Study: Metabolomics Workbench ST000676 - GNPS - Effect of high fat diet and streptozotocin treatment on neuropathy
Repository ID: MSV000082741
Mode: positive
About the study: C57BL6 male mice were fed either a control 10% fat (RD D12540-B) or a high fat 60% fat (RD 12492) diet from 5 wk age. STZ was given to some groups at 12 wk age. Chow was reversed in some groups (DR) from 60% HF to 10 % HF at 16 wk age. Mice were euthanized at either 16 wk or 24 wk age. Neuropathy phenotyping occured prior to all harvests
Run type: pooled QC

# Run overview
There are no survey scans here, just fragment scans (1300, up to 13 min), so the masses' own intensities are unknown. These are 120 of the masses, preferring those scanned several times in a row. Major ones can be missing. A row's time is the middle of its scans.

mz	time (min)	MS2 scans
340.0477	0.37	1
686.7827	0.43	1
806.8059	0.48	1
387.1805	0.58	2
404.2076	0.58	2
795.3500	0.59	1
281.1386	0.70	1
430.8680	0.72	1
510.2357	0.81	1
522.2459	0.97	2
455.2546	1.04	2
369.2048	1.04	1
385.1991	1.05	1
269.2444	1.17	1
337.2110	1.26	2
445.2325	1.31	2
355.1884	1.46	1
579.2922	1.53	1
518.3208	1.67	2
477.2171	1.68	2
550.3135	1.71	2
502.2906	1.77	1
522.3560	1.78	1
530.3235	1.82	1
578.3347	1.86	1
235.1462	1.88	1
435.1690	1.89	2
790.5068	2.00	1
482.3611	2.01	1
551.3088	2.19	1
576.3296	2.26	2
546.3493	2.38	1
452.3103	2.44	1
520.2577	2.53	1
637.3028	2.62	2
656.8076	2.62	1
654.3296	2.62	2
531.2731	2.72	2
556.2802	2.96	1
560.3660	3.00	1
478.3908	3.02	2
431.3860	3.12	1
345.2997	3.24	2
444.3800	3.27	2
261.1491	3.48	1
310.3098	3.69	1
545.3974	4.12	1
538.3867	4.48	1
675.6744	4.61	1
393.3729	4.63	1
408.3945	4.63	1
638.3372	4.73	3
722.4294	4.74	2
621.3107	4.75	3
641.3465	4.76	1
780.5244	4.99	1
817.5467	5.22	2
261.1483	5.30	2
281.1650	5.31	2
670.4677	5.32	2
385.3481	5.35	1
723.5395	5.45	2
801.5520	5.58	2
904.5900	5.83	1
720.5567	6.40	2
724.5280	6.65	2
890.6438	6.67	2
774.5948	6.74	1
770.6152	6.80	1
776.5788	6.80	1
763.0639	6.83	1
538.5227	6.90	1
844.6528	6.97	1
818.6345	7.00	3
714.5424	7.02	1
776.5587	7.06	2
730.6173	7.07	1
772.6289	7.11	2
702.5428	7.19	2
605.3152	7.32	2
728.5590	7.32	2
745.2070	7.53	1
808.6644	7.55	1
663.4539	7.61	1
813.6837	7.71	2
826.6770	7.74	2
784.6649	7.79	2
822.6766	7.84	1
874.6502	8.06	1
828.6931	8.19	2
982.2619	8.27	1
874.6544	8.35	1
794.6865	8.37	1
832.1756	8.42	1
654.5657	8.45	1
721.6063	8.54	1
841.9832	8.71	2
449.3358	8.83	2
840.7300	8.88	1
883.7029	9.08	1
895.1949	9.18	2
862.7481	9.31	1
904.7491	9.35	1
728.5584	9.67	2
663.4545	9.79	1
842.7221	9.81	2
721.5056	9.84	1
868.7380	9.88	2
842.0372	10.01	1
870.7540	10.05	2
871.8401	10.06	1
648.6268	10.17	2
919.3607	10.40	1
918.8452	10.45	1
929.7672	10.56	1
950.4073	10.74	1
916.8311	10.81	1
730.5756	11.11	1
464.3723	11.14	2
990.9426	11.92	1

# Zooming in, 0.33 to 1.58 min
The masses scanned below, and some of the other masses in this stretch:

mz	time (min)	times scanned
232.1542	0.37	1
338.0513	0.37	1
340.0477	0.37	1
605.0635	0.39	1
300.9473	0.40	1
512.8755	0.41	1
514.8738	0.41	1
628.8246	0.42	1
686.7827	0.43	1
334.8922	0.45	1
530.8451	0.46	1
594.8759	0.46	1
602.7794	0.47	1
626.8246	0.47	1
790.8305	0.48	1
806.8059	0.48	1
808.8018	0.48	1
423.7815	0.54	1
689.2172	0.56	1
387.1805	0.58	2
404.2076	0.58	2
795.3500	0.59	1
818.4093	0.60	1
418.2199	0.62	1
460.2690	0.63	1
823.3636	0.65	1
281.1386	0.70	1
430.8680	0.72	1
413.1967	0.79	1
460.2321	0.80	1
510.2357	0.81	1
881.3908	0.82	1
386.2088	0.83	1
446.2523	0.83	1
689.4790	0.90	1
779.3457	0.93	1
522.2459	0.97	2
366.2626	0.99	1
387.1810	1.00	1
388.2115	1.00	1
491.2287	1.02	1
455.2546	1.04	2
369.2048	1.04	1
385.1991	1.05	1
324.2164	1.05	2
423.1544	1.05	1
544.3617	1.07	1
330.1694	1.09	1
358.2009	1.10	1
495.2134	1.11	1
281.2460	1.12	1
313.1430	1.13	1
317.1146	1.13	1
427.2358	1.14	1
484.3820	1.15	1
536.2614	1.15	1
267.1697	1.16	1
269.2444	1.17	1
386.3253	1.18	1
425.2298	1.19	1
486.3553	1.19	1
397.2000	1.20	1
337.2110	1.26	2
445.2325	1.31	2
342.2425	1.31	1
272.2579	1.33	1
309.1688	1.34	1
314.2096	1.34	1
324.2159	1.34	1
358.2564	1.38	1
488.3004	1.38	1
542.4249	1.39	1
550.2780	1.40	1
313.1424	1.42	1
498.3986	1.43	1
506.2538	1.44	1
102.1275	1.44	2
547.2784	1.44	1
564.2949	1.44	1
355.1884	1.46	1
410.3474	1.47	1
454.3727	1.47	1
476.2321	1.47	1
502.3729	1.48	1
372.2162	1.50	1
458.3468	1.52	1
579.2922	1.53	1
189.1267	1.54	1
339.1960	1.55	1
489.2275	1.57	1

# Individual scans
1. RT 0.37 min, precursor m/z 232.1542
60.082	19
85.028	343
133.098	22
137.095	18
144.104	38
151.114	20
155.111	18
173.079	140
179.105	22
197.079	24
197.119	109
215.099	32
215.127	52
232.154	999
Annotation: The ion is C11H22NO4+.
Peaks:
  85.028 C4H5O2+
  179.105 C11H15O2+ (2 H2O + NH3 lost)
  215.127 C11H19O4+ (NH3 lost)
  232.154 C11H22NO4+ (precursor)

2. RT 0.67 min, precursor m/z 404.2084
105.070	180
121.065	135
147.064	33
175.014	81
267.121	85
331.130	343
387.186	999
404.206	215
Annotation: Ion formula probably C22H30NO6+.

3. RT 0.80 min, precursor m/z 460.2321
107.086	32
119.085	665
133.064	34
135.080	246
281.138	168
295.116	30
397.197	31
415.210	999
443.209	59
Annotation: Likely formula C25H30O7 ([M+NH4]+, ion C25H34NO7+).
Peaks:
  119.085 C9H11+
  135.080 C9H11O+
  281.138 C15H21O5+
  415.210 C24H31O6+ (CH3NO lost)

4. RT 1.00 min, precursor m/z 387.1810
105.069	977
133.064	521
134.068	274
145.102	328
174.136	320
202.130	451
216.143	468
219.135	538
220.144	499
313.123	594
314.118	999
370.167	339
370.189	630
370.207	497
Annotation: Ion formula probably C22H27O6+. A better scan would help confirm this.

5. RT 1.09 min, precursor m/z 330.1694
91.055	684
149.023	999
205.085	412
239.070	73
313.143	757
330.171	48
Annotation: The ion is C19H24NO4+. Likely class: Benzene and substituted derivatives.
Peaks:
  91.055 C7H7+
  149.023 C8H5O3+
  205.085 C12H13O3+
  313.143 C19H21O4+ (NH3 lost)
  330.171 C19H24NO4+ (precursor)

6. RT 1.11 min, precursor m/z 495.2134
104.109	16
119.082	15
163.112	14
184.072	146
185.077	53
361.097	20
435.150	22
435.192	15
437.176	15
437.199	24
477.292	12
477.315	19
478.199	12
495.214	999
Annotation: Precursor loses C2H4O2 to 435.192. By mass alone: 163.112 C11H15O+.

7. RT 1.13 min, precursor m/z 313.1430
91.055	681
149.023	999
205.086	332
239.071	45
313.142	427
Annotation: [M+H]+ of C19H20O4; probably Benzyl butyl phthalate, CCCCOC(=O)c1ccccc1C(=O)OCc1ccccc1 or a near isomer. Likely class: Benzene and substituted derivatives.
Peaks:
  149.023 C8H5O3+
  205.086 C12H13O3+
  239.071 C15H11O3+ (C4H10O lost)
  313.142 C19H21O4+ (precursor)

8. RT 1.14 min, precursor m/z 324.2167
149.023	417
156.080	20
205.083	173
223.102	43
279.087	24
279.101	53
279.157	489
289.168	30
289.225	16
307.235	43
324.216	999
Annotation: Ion formula probably C18H30NO4+. A better scan would help confirm this.
Peaks:
  149.023 C8H5O3+
  156.080 C11H10N+
  279.157 C16H23O4+ (C2H7N lost)
  324.216 C18H30NO4+ (precursor)

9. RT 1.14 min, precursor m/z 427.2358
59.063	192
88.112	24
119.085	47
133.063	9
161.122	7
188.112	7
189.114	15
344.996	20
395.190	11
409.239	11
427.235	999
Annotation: By mass alone: 119.085 C9H11+, 88.112 C5H14N+.

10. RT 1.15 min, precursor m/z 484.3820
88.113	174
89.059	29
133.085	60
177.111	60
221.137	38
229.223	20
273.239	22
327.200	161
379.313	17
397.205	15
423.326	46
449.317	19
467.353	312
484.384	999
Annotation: Ion formula probably C24H54NO8+. A better scan would help confirm this.

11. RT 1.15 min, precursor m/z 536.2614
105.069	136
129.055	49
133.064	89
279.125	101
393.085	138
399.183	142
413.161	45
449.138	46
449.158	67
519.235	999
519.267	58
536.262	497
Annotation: Precursor loses NH3 to 519.235. By mass alone: 105.069 C8H9+. Tentative formulas, best first: C31H38NO7+ 0.14.

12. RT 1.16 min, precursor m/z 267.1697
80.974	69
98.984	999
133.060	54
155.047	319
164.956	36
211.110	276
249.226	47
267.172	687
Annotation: Likely Tributyl phosphate, CCCCOP(=O)(OCCCC)OCCCC (C12H27O4P, [M+H]+). Likely class: Organic phosphoric acids and derivatives.
Possible structures for C12H27O4P [M+H]+ (probability):
  Tributyl phosphate, CCCCOP(=O)(OCCCC)OCCCC: 78%
  Triisobutyl phosphate, CC(C)COP(=O)(OCC(C)C)OCC(C)C: 6%
  other: 16%
Peaks:
  80.974 H2O3P+
  98.984 H4O4P+
  155.047 C4H12O4P+
  211.110 C8H20O4P+ (C4H8 lost)
  267.172 C12H28O4P+ (precursor)

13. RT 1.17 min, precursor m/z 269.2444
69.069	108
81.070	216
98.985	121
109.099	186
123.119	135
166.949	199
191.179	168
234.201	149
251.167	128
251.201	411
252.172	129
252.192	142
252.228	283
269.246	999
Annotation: By mass alone: 69.069 C5H9+.

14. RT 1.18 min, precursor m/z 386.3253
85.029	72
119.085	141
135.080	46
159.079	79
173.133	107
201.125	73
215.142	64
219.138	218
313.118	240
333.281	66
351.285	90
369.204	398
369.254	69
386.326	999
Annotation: By mass alone: 173.133 C13H17+, 119.085 C9H11+, 85.029 C4H5O2+.

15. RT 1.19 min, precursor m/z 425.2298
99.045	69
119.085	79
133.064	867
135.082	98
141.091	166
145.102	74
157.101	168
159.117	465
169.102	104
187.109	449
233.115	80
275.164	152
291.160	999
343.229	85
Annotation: By mass alone: 169.102 C13H13+, 159.117 C12H15+, 157.101 C12H13+, 145.102 C11H13+, 119.085 C9H11+.

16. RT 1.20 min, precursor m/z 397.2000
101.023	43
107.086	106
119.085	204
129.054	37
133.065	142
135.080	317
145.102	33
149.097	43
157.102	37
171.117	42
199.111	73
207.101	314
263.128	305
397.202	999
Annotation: Ion formula probably C24H29O5+.
Possible structures for C24H30O6 [M+H-H2O]+ (probability):
  Dimethyldibenzylidene sorbitol, Cc1ccc(C2OC3COC(c4ccc(C)c(C)c4)OC3C(C(O)CO)O2)cc1C: 10%
  Cc1cc(C)cc(C2OC3COC(c4cc(C)cc(C)c4)OC3C(C(O)CO)O2)c1: 3%
  other: 87%
Peaks:
  101.023 C4H5O3+
  107.086 C8H11+
  119.085 C9H11+
  129.054 C6H9O3+
  133.065 C9H9O+
  135.080 C9H11O+
  145.102 C11H13+
  149.097 C10H13O+
  171.117 C13H15+
  199.111 C14H15O+
  207.101 C12H15O3+
  263.128 C15H19O4+
  397.202 C24H29O5+ (precursor)

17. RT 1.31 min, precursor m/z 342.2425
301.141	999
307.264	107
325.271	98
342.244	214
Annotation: Ion formula probably C22H32NO2+. Another ion of the same compound would help confirm this. Some main peaks are unassigned, so the spectrum may be mixed.

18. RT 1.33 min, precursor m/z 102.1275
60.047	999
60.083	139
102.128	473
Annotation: Ion formula probably C6H16N+.

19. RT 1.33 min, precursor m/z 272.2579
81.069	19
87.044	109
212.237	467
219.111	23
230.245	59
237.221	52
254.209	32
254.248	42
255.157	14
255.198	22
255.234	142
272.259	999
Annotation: Tentatively N-dodecyl-N-(2-hydroxyethyl)acetamide, CCCCCCCCCCCCN(CCO)C(C)=O or a related isomer (C16H33NO2, [M+H]+). A better scan would help confirm this.
Peaks:
  87.044 C4H7O2+
  212.237 C14H30N+ (C2H4O2 lost)
  237.221 C16H29O+ (H2O + NH3 lost)
  254.248 C16H32NO+ (H2O lost)
  272.259 C16H34NO2+ (precursor)

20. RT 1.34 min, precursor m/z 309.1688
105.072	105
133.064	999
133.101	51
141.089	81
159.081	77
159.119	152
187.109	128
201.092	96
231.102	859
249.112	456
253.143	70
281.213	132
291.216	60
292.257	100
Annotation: Ion formula probably C17H25O5+. A better scan would help confirm this.
Peaks:
  133.064 C9H9O+
  133.101 C10H13+
  231.102 C14H15O3+
  249.112 C14H17O4+ (C3H8O lost)
  253.143 C14H21O4+ (C3H4O lost)

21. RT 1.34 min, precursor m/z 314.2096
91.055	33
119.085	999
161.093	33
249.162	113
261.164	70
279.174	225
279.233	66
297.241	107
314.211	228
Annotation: Likely formula C20H24O2 ([M+NH4]+, ion C20H28NO2+).
Peaks:
  119.085 C9H11+
  249.162 C19H21+
  261.164 C20H21+ (2 H2O + NH3 lost)
  279.174 C20H23O+ (H2O + NH3 lost)
  314.211 C20H28NO2+ (precursor)

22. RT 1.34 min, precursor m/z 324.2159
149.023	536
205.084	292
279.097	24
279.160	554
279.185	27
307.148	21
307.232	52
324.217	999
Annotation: The ion is C18H30NO4+. A better scan would help confirm this.
Peaks:
  149.023 C8H5O3+
  279.160 C16H23O4+ (C2H7N lost)
  324.217 C18H30NO4+ (precursor)

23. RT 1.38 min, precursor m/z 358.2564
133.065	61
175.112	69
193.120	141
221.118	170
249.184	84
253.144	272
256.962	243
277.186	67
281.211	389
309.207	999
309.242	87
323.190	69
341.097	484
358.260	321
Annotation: Ion formula probably C19H36NO5+.
Peaks:
  133.065 C9H9O+
  175.112 C12H15O+
  249.184 C16H25O2+
  281.211 C17H29O3+ (C2H7NO2 lost)
  309.207 C18H29O4+
  358.260 C19H36NO5+ (precursor)

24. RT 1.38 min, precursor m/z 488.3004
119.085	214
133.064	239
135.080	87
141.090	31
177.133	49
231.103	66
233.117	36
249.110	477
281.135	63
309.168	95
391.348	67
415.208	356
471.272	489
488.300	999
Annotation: Ion formula probably C28H42NO6+.
Peaks:
  119.085 C9H11+
  133.064 C9H9O+
  135.080 C9H11O+
  231.103 C17H13N+•
  233.117 C14H17O3+
  309.168 C17H25O5+
  471.272 C28H39O6+ (NH3 lost)
  488.300 C28H42NO6+ (precursor)

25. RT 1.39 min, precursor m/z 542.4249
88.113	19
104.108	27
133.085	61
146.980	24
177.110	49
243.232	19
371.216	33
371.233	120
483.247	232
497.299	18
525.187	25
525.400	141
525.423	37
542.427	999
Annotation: Ion formula probably C27H60NO9+. A better scan would help confirm this.

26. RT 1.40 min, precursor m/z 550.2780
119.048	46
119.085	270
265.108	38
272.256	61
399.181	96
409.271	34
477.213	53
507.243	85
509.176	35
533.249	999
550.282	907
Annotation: Precursor loses NH3 to 533.249. By mass alone: 119.085 C9H11+.

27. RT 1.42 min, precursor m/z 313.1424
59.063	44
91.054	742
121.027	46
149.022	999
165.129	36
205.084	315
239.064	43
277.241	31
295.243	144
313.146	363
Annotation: [M+H]+ of C19H20O4; probably Benzyl butyl phthalate, CCCCOC(=O)c1ccccc1C(=O)OCc1ccccc1 or a near isomer. A better scan would help confirm this.
Peaks:
  91.054 C7H7+
  149.022 C8H5O3+
  313.146 C19H21O4+ (precursor)

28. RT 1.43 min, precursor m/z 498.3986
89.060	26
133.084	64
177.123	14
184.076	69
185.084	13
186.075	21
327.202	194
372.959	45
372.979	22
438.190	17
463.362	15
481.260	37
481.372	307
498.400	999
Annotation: Tentatively CCCCCCCCCCCOCCOCCOCCOCCOCCOCCOCCO or a related isomer (C25H52O8, [M+NH4]+). Likely class: Organooxygen compounds. A better scan would help confirm this.
Peaks:
  89.060 C4H9O2+
  327.202 C14H31O8+
  463.362 C25H51O7+ (H2O + NH3 lost)
  481.372 C25H53O8+ (NH3 lost)
  498.400 C25H56NO8+ (precursor)

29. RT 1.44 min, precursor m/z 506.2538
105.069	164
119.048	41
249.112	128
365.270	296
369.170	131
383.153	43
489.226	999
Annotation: Ion formula probably C30H36NO6+.
Peaks:
  105.069 C8H9+
  119.048 C8H7O+
  249.112 C14H17O4+
  369.170 C22H25O5+
  489.226 C30H33O6+ (NH3 lost)

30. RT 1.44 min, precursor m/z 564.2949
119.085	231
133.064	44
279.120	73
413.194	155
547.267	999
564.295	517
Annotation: Ion formula probably C33H42NO7+.
Peaks:
  119.085 C9H11+
  133.064 C9H9O+
  413.194 C24H29O6+
  547.267 C33H39O7+ (NH3 lost)
  564.295 C33H42NO7+ (precursor)

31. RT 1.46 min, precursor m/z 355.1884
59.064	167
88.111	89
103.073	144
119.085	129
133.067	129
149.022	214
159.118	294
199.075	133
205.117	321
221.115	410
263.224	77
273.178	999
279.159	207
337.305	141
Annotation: By mass alone: 159.118 C12H15+, 119.085 C9H11+.

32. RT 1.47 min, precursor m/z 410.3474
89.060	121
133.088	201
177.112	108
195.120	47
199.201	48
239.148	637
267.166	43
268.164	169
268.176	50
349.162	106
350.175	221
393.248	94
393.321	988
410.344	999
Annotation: Precursor loses NH3 to 393.321. By mass alone: 89.060 C4H9O2+.

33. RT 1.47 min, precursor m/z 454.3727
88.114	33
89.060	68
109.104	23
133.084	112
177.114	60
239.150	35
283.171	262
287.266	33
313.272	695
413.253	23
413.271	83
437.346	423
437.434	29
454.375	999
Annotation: Ion formula probably C23H52NO7+.

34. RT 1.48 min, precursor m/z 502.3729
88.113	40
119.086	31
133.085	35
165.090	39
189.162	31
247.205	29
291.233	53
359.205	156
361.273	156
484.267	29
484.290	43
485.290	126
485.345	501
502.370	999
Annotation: Tentatively CCCCCCCCCc1ccc(OCCOCCOCCOCCOCCOCCO)cc1 or a related isomer (C27H48O7, [M+NH4]+).
Possible structures for C27H48O7 [M+NH4]+ (probability):
  CCCCCCCCCc1ccc(OCCOCCOCCOCCOCCOCCO)cc1: 37%
  CCCCCCC(C)(C)c1ccc(OCCOCCOCCOCCOCCOCCO)cc1: 5%
  CCC(C)CCC(CC)c1ccc(OCCOCCOCCOCCOCCOCCO)cc1: 4%
  CCCCCC(C)(CC)c1ccc(OCCOCCOCCOCCOCCOCCO)cc1: 3%
  other: 51%
Peaks:
  165.090 C10H13O2+
  247.205 C17H27O+
  359.205 C18H31O7+
  485.345 C27H49O7+ (NH3 lost)
  502.370 C27H52NO7+ (precursor)

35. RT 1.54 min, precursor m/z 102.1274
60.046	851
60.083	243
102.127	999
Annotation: Ion formula probably C6H16N+.

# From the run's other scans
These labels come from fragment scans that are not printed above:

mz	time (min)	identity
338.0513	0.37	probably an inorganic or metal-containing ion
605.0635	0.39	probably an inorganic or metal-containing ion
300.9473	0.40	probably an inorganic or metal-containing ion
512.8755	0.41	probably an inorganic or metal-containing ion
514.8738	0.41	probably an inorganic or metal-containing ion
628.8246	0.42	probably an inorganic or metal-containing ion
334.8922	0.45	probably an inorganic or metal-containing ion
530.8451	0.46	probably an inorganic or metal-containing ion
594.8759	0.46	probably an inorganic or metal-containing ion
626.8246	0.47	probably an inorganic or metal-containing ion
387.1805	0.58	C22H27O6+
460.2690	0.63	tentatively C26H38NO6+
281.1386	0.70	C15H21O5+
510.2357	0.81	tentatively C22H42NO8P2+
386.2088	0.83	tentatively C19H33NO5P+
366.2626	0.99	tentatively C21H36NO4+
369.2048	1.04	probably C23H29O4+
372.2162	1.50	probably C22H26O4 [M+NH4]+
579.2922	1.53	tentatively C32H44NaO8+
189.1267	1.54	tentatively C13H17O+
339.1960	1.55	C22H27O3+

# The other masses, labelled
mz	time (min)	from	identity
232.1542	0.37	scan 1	C11H22NO4+
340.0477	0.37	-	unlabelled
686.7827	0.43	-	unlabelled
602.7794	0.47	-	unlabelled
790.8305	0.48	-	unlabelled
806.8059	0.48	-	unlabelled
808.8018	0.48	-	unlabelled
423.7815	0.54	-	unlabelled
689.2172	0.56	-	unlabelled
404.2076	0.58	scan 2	tentatively C22H30NO6+
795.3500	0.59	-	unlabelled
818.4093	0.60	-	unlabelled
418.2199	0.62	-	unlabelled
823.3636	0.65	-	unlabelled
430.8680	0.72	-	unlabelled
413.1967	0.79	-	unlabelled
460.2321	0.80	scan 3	probably C25H30O7 [M+NH4]+
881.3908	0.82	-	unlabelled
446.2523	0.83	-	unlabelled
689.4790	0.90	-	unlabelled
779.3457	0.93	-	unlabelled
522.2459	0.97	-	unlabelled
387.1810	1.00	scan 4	tentatively C22H27O6+
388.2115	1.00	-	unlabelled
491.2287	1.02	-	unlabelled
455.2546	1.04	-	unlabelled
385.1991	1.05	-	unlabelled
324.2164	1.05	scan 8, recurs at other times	tentatively C18H30NO4+ (perhaps background, or a peak's tail)
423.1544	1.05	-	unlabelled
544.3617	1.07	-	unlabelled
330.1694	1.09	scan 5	C19H24NO4+
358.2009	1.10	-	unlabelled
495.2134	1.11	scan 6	unlabelled
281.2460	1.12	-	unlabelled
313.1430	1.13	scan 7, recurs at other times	likely Benzyl butyl phthalate or an isomer, C19H20O4 [M+H]+, usually a lab contaminant (perhaps background, or a peak's tail)
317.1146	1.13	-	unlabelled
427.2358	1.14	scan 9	unlabelled
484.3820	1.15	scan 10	tentatively C24H54NO8+
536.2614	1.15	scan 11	unlabelled
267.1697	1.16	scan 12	likely Tributyl phosphate, C12H27O4P [M+H]+, usually a lab contaminant
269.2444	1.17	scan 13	unlabelled
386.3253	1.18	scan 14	unlabelled
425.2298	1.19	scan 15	unlabelled
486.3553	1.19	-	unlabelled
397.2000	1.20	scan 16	tentatively C24H29O5+
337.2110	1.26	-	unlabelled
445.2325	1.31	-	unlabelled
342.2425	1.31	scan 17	tentatively C22H32NO2+ (the spectrum may be mixed)
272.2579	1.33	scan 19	tentatively N-dodecyl-N-(2-hydroxyethyl)acetamide or an isomer, C16H33NO2 [M+H]+, usually a lab contaminant
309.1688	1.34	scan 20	tentatively C17H25O5+
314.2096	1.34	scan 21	probably C20H24O2 [M+NH4]+
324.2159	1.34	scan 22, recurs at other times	probably C18H30NO4+ (perhaps background, or a peak's tail)
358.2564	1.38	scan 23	tentatively C19H36NO5+
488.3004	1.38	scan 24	tentatively C28H42NO6+
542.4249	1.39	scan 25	tentatively C27H60NO9+
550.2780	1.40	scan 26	unlabelled
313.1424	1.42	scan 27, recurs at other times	likely Benzyl butyl phthalate or an isomer, C19H20O4 [M+H]+, usually a lab contaminant (perhaps background, or a peak's tail)
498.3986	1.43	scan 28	tentatively CCCCCCCCCCCOCCOCCOCCOCCOCCOCCOCCO or an isomer, C25H52O8 [M+NH4]+, usually a lab contaminant
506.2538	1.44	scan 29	tentatively C30H36NO6+
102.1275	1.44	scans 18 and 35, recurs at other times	tentatively C6H16N+ (perhaps background, or a peak's tail)
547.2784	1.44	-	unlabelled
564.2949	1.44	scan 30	tentatively C33H42NO7+
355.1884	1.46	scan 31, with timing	probably [M+H]+ of the molecule that gives 372.2162 (C22H26O4)
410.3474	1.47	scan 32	unlabelled
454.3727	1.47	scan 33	tentatively C23H52NO7+
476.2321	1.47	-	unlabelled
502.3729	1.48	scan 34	tentatively CCCCCCCCCc1ccc(OCCOCCOCCOCCOCCOCCO)cc1 or an isomer, C27H48O7 [M+NH4]+, usually a lab contaminant
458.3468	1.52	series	likely an ethoxylated polymer, one of a series with steps of C2H4O
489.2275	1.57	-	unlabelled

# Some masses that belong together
- At 1.50 min, 2 masses probably come from one molecule, C22H26O4: 372.2162 [M+NH4]+ and 355.1884 [M+H]+.